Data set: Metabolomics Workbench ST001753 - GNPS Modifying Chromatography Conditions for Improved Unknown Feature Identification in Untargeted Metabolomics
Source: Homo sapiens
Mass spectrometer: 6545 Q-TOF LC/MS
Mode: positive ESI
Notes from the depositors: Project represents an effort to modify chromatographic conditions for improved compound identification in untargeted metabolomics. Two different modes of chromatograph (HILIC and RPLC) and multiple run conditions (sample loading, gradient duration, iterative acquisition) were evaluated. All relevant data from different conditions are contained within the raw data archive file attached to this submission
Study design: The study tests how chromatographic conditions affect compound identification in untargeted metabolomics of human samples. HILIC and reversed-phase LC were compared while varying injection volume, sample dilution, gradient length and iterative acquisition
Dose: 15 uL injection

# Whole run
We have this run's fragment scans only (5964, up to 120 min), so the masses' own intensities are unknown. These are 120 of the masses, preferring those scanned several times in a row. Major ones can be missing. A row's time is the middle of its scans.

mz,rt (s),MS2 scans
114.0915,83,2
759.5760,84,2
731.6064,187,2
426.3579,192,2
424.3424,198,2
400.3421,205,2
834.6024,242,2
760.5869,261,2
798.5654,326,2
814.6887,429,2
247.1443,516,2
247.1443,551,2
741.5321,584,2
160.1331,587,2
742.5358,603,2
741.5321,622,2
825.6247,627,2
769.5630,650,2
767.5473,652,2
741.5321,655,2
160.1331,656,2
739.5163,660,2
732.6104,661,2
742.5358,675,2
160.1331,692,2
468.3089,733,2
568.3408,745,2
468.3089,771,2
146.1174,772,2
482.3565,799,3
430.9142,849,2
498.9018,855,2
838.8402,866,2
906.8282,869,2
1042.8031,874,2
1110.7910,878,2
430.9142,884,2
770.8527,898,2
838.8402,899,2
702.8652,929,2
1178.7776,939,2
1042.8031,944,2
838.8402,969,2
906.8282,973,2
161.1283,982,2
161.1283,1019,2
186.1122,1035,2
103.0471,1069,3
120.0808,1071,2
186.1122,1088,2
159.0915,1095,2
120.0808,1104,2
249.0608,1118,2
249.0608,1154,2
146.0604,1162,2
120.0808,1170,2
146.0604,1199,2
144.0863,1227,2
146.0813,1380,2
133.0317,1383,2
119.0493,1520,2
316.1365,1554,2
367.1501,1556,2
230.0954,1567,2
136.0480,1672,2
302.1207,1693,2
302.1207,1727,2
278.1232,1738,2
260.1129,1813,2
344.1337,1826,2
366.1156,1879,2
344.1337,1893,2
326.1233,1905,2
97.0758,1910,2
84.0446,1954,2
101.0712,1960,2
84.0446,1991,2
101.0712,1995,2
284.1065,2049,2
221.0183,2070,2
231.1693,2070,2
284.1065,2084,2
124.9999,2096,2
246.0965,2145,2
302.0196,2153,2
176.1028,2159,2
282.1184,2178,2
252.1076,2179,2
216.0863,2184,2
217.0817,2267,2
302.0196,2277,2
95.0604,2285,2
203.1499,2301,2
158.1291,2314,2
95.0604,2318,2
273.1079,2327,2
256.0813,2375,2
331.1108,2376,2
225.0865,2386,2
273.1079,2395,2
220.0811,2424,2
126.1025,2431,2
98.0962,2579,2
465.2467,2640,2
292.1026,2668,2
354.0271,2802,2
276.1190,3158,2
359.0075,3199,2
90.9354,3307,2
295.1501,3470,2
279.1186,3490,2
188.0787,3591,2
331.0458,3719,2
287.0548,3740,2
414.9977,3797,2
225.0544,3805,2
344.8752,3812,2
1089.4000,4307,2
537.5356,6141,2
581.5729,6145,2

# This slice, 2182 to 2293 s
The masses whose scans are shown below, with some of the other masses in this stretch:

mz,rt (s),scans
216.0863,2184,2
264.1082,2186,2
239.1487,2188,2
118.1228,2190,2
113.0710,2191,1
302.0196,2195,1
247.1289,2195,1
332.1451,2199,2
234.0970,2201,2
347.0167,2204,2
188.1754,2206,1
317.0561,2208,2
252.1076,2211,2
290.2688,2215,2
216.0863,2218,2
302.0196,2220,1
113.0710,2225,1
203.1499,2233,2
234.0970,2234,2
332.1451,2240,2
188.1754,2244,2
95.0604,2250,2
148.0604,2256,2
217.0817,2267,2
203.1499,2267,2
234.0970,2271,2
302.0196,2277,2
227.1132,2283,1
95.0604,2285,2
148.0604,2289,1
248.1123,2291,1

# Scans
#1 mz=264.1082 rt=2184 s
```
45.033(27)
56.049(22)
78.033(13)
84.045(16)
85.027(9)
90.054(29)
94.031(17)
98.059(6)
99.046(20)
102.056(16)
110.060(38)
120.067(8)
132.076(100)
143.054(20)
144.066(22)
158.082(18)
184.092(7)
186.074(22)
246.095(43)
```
Tentative composition C10H18NO7+. A better scan would help confirm this.

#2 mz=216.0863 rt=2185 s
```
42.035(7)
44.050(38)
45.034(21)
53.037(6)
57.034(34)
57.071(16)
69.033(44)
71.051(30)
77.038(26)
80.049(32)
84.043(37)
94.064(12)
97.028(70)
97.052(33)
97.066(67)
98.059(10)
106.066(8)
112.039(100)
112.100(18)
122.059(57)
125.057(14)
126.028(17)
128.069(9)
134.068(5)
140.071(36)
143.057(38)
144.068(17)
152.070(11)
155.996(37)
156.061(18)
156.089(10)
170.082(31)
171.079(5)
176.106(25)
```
Tentative composition C9H14NO5+.
Fragment ions:
- 44.050 = C2H6N+
- 45.034 = C2H5O+
- 57.034 = C3H5O+
- 69.033 = C4H5O+
- 77.038 = C6H5+
- 80.049 = C5H6N+
- 84.043 = C4H6NO+
- 97.028 = C5H5O2+
- 98.059 = C5H8NO+
- 106.066 = C7H8N+
- 112.039 = C5H6NO2+
- 140.071 = C7H10NO2+
- 152.070 = C8H10NO2+
- 170.082 = C8H12NO3+

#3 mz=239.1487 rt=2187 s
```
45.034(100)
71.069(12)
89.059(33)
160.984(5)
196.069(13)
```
[M+H]+ of C10H22O6; best candidate, uncertain: pentaethylene glycol, OCCOCCOCCOCCOCCO.
Structure candidates for C10H22O6 [M+H]+, most likely first:
- 57% pentaethylene glycol, OCCOCCOCCOCCOCCO
- 43% something else
Fragment ions:
- 45.034 = C2H5O+
- 89.059 = C4H9O2+

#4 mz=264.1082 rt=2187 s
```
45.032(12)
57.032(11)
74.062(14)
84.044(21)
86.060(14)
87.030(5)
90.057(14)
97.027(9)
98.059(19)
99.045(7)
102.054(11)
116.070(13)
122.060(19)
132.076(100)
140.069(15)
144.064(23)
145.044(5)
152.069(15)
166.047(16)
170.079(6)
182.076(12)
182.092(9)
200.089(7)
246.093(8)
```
Tentative composition C10H18NO7+. A better scan would help confirm this.

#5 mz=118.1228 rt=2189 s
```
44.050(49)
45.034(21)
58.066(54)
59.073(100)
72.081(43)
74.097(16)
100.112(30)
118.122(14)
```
Likely N,N-Diethylethanolamine, CCN(CC)CCO (C6H15NO, [M+H]+). Class: Organonitrogen compounds.
Structure candidates for C6H15NO [M+H]+, most likely first:
- 80% N,N-Diethylethanolamine, CCN(CC)CCO
- 20% something else
Fragment ions:
- 44.050 = C2H6N+
- 45.034 = C2H5O+
- 58.066 = C3H8N+
- 72.081 = C4H10N+
- 74.097 = C4H12N+
- 100.112 = C6H14N+
- 118.122 = precursor

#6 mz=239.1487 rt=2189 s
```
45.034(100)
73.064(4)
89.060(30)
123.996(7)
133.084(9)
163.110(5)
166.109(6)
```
Likely pentaethylene glycol, OCCOCCOCCOCCOCCO or a close isomer (C10H22O6, [M+H]+). Class: Organooxygen compounds.
Structure candidates for C10H22O6 [M+H]+, most likely first:
- 37% pentaethylene glycol, OCCOCCOCCOCCOCCO
- 63% something else
Fragment ions:
- 45.034 = C2H5O+
- 73.064 = C4H9O+
- 89.060 = C4H9O2+

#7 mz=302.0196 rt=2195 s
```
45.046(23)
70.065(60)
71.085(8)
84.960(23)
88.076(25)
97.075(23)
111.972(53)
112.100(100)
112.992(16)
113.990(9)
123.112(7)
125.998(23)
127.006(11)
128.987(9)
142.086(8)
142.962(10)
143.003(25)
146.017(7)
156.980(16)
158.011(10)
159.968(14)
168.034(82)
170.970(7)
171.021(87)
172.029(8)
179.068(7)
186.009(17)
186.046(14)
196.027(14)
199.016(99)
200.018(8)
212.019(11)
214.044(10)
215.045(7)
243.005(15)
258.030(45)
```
Precursor loses CO2 to 258.030. Fragments with one fitting formula: 97.075 C5H9N2+, 88.076 C4H10NO+, 71.085 C5H11+, 70.065 C4H8N+. Often a marker: 70.065 (proline immonium); isomers are possible. No confident formula. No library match.

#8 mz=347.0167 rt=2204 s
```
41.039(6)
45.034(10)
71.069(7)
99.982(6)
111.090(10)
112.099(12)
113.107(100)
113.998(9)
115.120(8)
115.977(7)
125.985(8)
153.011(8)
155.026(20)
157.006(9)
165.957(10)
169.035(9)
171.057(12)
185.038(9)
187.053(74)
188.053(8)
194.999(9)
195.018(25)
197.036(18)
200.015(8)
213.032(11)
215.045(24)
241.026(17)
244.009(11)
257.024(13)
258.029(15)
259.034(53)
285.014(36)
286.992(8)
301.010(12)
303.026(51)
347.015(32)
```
Precursor loses CO2 to 303.026, CH2O2 to 301.010. Fragments with one fitting formula: 113.107 C6H13N2+, 45.034 C2H5O+, 41.039 C3H5+. No confident formula. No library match.

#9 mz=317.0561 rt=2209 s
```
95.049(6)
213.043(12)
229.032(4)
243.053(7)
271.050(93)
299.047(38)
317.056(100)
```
Precursor loses CH2O2 to 271.050. Fragments with one fitting formula: 95.049 C6H7O+. No confident formula. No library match.

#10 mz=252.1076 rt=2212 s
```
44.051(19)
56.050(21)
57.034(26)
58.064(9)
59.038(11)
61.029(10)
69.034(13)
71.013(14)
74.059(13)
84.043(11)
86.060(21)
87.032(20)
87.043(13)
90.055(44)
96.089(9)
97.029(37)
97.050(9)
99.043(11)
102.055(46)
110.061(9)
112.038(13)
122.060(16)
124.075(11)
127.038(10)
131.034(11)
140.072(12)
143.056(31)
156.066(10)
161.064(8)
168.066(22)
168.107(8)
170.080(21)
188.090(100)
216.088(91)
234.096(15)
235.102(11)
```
Likely formula C9H17NO7 ([M+H]+, ion C9H18NO7+). Class: Carboxylic acids and derivatives.
Structure candidates for C9H17NO7 [M+H]+, most likely first:
- 17% N-(1-Deoxy-1-fructosyl)alanine, CC(NCC1(O)OC(CO)C(O)C1O)C(=O)O
- 11% N-(1-deoxy-fructopyranos-1-yl)-alanine betaine, CC(NCC1(O)OCC(O)C(O)C1O)C(=O)O
- 6% CC(NCC(=O)C(O)C(O)C(O)CO)C(=O)O
- 4% CC(NC(C=O)C(O)C(O)C(O)CO)C(=O)O
- 4% CC(NC1(CO)OCC(O)C(O)C1O)C(=O)O
- 58% something else
Fragment ions:
- 56.050 = C3H6N+
- 57.034 = C3H5O+
- 61.029 = C2H5O2+
- 69.034 = C4H5O+
- 71.013 = C3H3O2+
- 86.060 = C4H8NO+
- 87.043 = C4H7O2+
- 90.055 = C3H8NO2+
- 97.029 = C5H5O2+
- 99.043 = C5H7O2+
- 102.055 = C4H8NO2+
- 110.061 = C6H8NO+
- 122.060 = C7H8NO+
- 124.075 = C7H10NO+
- 127.038 = C6H7O3+
- 131.034 = C5H7O4+
- 156.066 = C7H10NO3+
- 168.066 = C8H10NO3+
- 234.096 = C9H16NO6+

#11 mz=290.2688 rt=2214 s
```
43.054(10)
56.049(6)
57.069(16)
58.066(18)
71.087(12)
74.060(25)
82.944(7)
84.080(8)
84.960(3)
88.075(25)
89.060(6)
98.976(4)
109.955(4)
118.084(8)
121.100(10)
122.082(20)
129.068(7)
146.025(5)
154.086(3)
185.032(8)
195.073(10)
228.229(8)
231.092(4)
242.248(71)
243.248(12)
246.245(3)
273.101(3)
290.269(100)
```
[M+H]+ of C16H35NO3; a weak lead is N,N-bis(2-hydroxyethyl)dodecan-1-amine oxide, CCCCCCCCCCCC[N+]([O-])(CCO)CCO or something close to it. Class: Organonitrogen compounds.
Structure candidates for C16H35NO3 [M+H]+, most likely first:
- 29% N,N-bis(2-hydroxyethyl)dodecan-1-amine oxide, CCCCCCCCCCCC[N+]([O-])(CCO)CCO
- 71% something else
Fragment ions:
- 43.054 = C3H7+
- 56.049 = C3H6N+
- 57.069 = C4H9+
- 58.066 = C3H8N+
- 74.060 = C3H8NO+
- 84.080 = C5H10N+
- 88.075 = C4H10NO+
- 122.082 = C4H12NO3+
- 242.248 = C15H32NO+
- 290.269 = precursor

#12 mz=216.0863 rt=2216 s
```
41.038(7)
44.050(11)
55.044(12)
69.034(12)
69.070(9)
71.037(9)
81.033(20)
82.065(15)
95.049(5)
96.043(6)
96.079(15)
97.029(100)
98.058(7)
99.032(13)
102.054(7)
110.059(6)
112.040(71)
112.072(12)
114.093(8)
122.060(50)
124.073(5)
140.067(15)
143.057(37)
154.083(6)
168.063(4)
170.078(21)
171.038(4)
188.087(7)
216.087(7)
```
Composition C9H14NO5+; not identified further.
Fragment ions:
- 41.038 = C3H5+
- 44.050 = C2H6N+
- 69.034 = C4H5O+
- 69.070 = C5H9+
- 81.033 = C5H5O+
- 82.065 = C5H8N+
- 95.049 = C6H7O+
- 96.043 = C5H6NO+
- 97.029 = C5H5O2+
- 102.054 = C4H8NO2+
- 112.040 = C5H6NO2+
- 122.060 = C7H8NO+
- 216.087 = precursor

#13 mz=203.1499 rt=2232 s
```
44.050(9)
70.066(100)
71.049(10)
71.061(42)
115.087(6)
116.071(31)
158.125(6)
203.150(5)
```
[M+H]+ of C8H18N4O2; a weak lead is Symmetric dimethylarginine, CN=C(NC)NCCCC(N)C(=O)O or something close to it. Class: Carboxylic acids and derivatives. A better scan would help confirm this.
Structure candidates for C8H18N4O2 [M+H]+, most likely first:
- 40% Symmetric dimethylarginine, CN=C(NC)NCCCC(N)C(=O)O
- 4% C[N+](C)=C(N)NCCCC(N)C(=O)[O-]
- 56% something else
Fragment ions:
- 44.050 = C2H6N+
- 70.066 = C4H8N+
- 71.049 = C4H7O+
- 115.087 = C5H11N2O+
- 116.071 = C5H10NO2+
- 203.150 = precursor

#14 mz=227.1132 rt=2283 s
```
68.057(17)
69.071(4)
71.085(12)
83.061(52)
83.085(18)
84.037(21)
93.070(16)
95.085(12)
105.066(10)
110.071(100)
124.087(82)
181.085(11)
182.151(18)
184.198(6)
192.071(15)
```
Likely formula C9H14N4O3 ([M+H]+, ion C9H15N4O3+). Class: Carboxylic acids and derivatives.
Structure candidates for C9H14N4O3 [M+H]+, most likely first:
- 9% Alanylhistidine, CC(N)C(=O)NC(Cc1cnc[nH]1)C(=O)O
- 5% Carnosine, NCCC(=O)NC(Cc1cnc[nH]1)C(=O)O
- 4% 2-(acetamidomethylamino)-3-(1H-imidazol-5-yl)propanoic acid, CC(=O)NCNC(Cc1cnc[nH]1)C(=O)O
- 4% 2-(ethylcarbamoylamino)-3-(1H-imidazol-5-yl)propanoic acid, CCNC(=O)NC(Cc1cnc[nH]1)C(=O)O
- 78% something else
Fragment ions:
- 71.085 = C5H11+
- 83.085 = C6H11+
- 93.070 = C7H9+
- 95.085 = C7H11+
- 105.066 = C3H9N2O2+
- 110.071 = C5H8N3+
- 124.087 = C6H10N3+
- 181.085 = C8H11N3O2+•

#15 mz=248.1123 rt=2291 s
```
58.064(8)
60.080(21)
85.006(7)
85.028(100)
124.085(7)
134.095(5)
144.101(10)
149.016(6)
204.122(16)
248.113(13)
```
[M+H]+, C10H17NO6, [N+](C)(C)(C)CC(CC(=O)[O-])OC(=O)CC(=O)O, Malonylcarnitine [level 2] Lipid shorthand: CAR 3:1;O2. Compound class: Lipids and lipid-like molecules / Fatty Acyls.
Fragment ions:
- 58.064 = C3H8N+ dimethyliminium
- 60.080 = C3H10N+ protonated trimethylamine
- 85.028 = C4H5O2+ acylcarnitine marker
- 144.101 = C7H14NO2+ (piece *C(CC(=O)[O-])C[N+](C)(C)C)
- 204.122 = C9H18NO4+
- 248.113 = precursor

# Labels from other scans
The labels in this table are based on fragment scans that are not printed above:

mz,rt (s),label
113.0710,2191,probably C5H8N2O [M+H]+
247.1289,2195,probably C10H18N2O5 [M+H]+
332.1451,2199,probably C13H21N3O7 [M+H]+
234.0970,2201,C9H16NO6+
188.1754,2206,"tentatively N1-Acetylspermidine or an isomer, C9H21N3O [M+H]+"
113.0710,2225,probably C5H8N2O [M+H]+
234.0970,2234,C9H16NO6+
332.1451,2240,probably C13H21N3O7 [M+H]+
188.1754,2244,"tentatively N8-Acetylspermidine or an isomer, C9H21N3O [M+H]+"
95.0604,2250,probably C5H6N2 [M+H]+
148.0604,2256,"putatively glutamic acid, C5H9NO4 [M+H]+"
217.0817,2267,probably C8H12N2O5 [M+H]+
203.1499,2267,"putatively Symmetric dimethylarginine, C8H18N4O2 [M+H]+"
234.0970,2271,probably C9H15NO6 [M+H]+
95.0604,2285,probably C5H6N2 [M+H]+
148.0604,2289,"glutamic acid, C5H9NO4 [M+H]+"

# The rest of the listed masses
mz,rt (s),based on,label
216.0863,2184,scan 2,tentatively C9H14NO5+
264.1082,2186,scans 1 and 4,tentatively C10H18NO7+
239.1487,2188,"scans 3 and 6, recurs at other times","likely pentaethylene glycol or an isomer, C10H22O6 [M+H]+, usually a lab contaminant (perhaps background, or a peak's tail)"
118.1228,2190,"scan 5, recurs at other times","likely N,N-Diethylethanolamine, C6H15NO [M+H]+, usually a lab contaminant (perhaps background, or a peak's tail)"
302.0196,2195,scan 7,no label
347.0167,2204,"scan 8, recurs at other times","no label (perhaps background, or a peak's tail)"
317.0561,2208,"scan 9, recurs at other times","no label (perhaps background, or a peak's tail)"
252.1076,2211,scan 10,probably C9H17NO7 [M+H]+
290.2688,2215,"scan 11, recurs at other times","tentatively N,N-bis(2-hydroxyethyl)dodecan-1-amine oxide or an isomer, C16H35NO3 [M+H]+, usually a lab contaminant (perhaps background, or a peak's tail)"
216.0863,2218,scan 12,C9H14NO5+
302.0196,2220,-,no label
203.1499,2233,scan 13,"tentatively Symmetric dimethylarginine or an isomer, C8H18N4O2 [M+H]+"
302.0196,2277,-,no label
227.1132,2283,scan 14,probably C9H14N4O3 [M+H]+
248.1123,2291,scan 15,"putatively Malonylcarnitine, C10H17NO6 [M+H]+"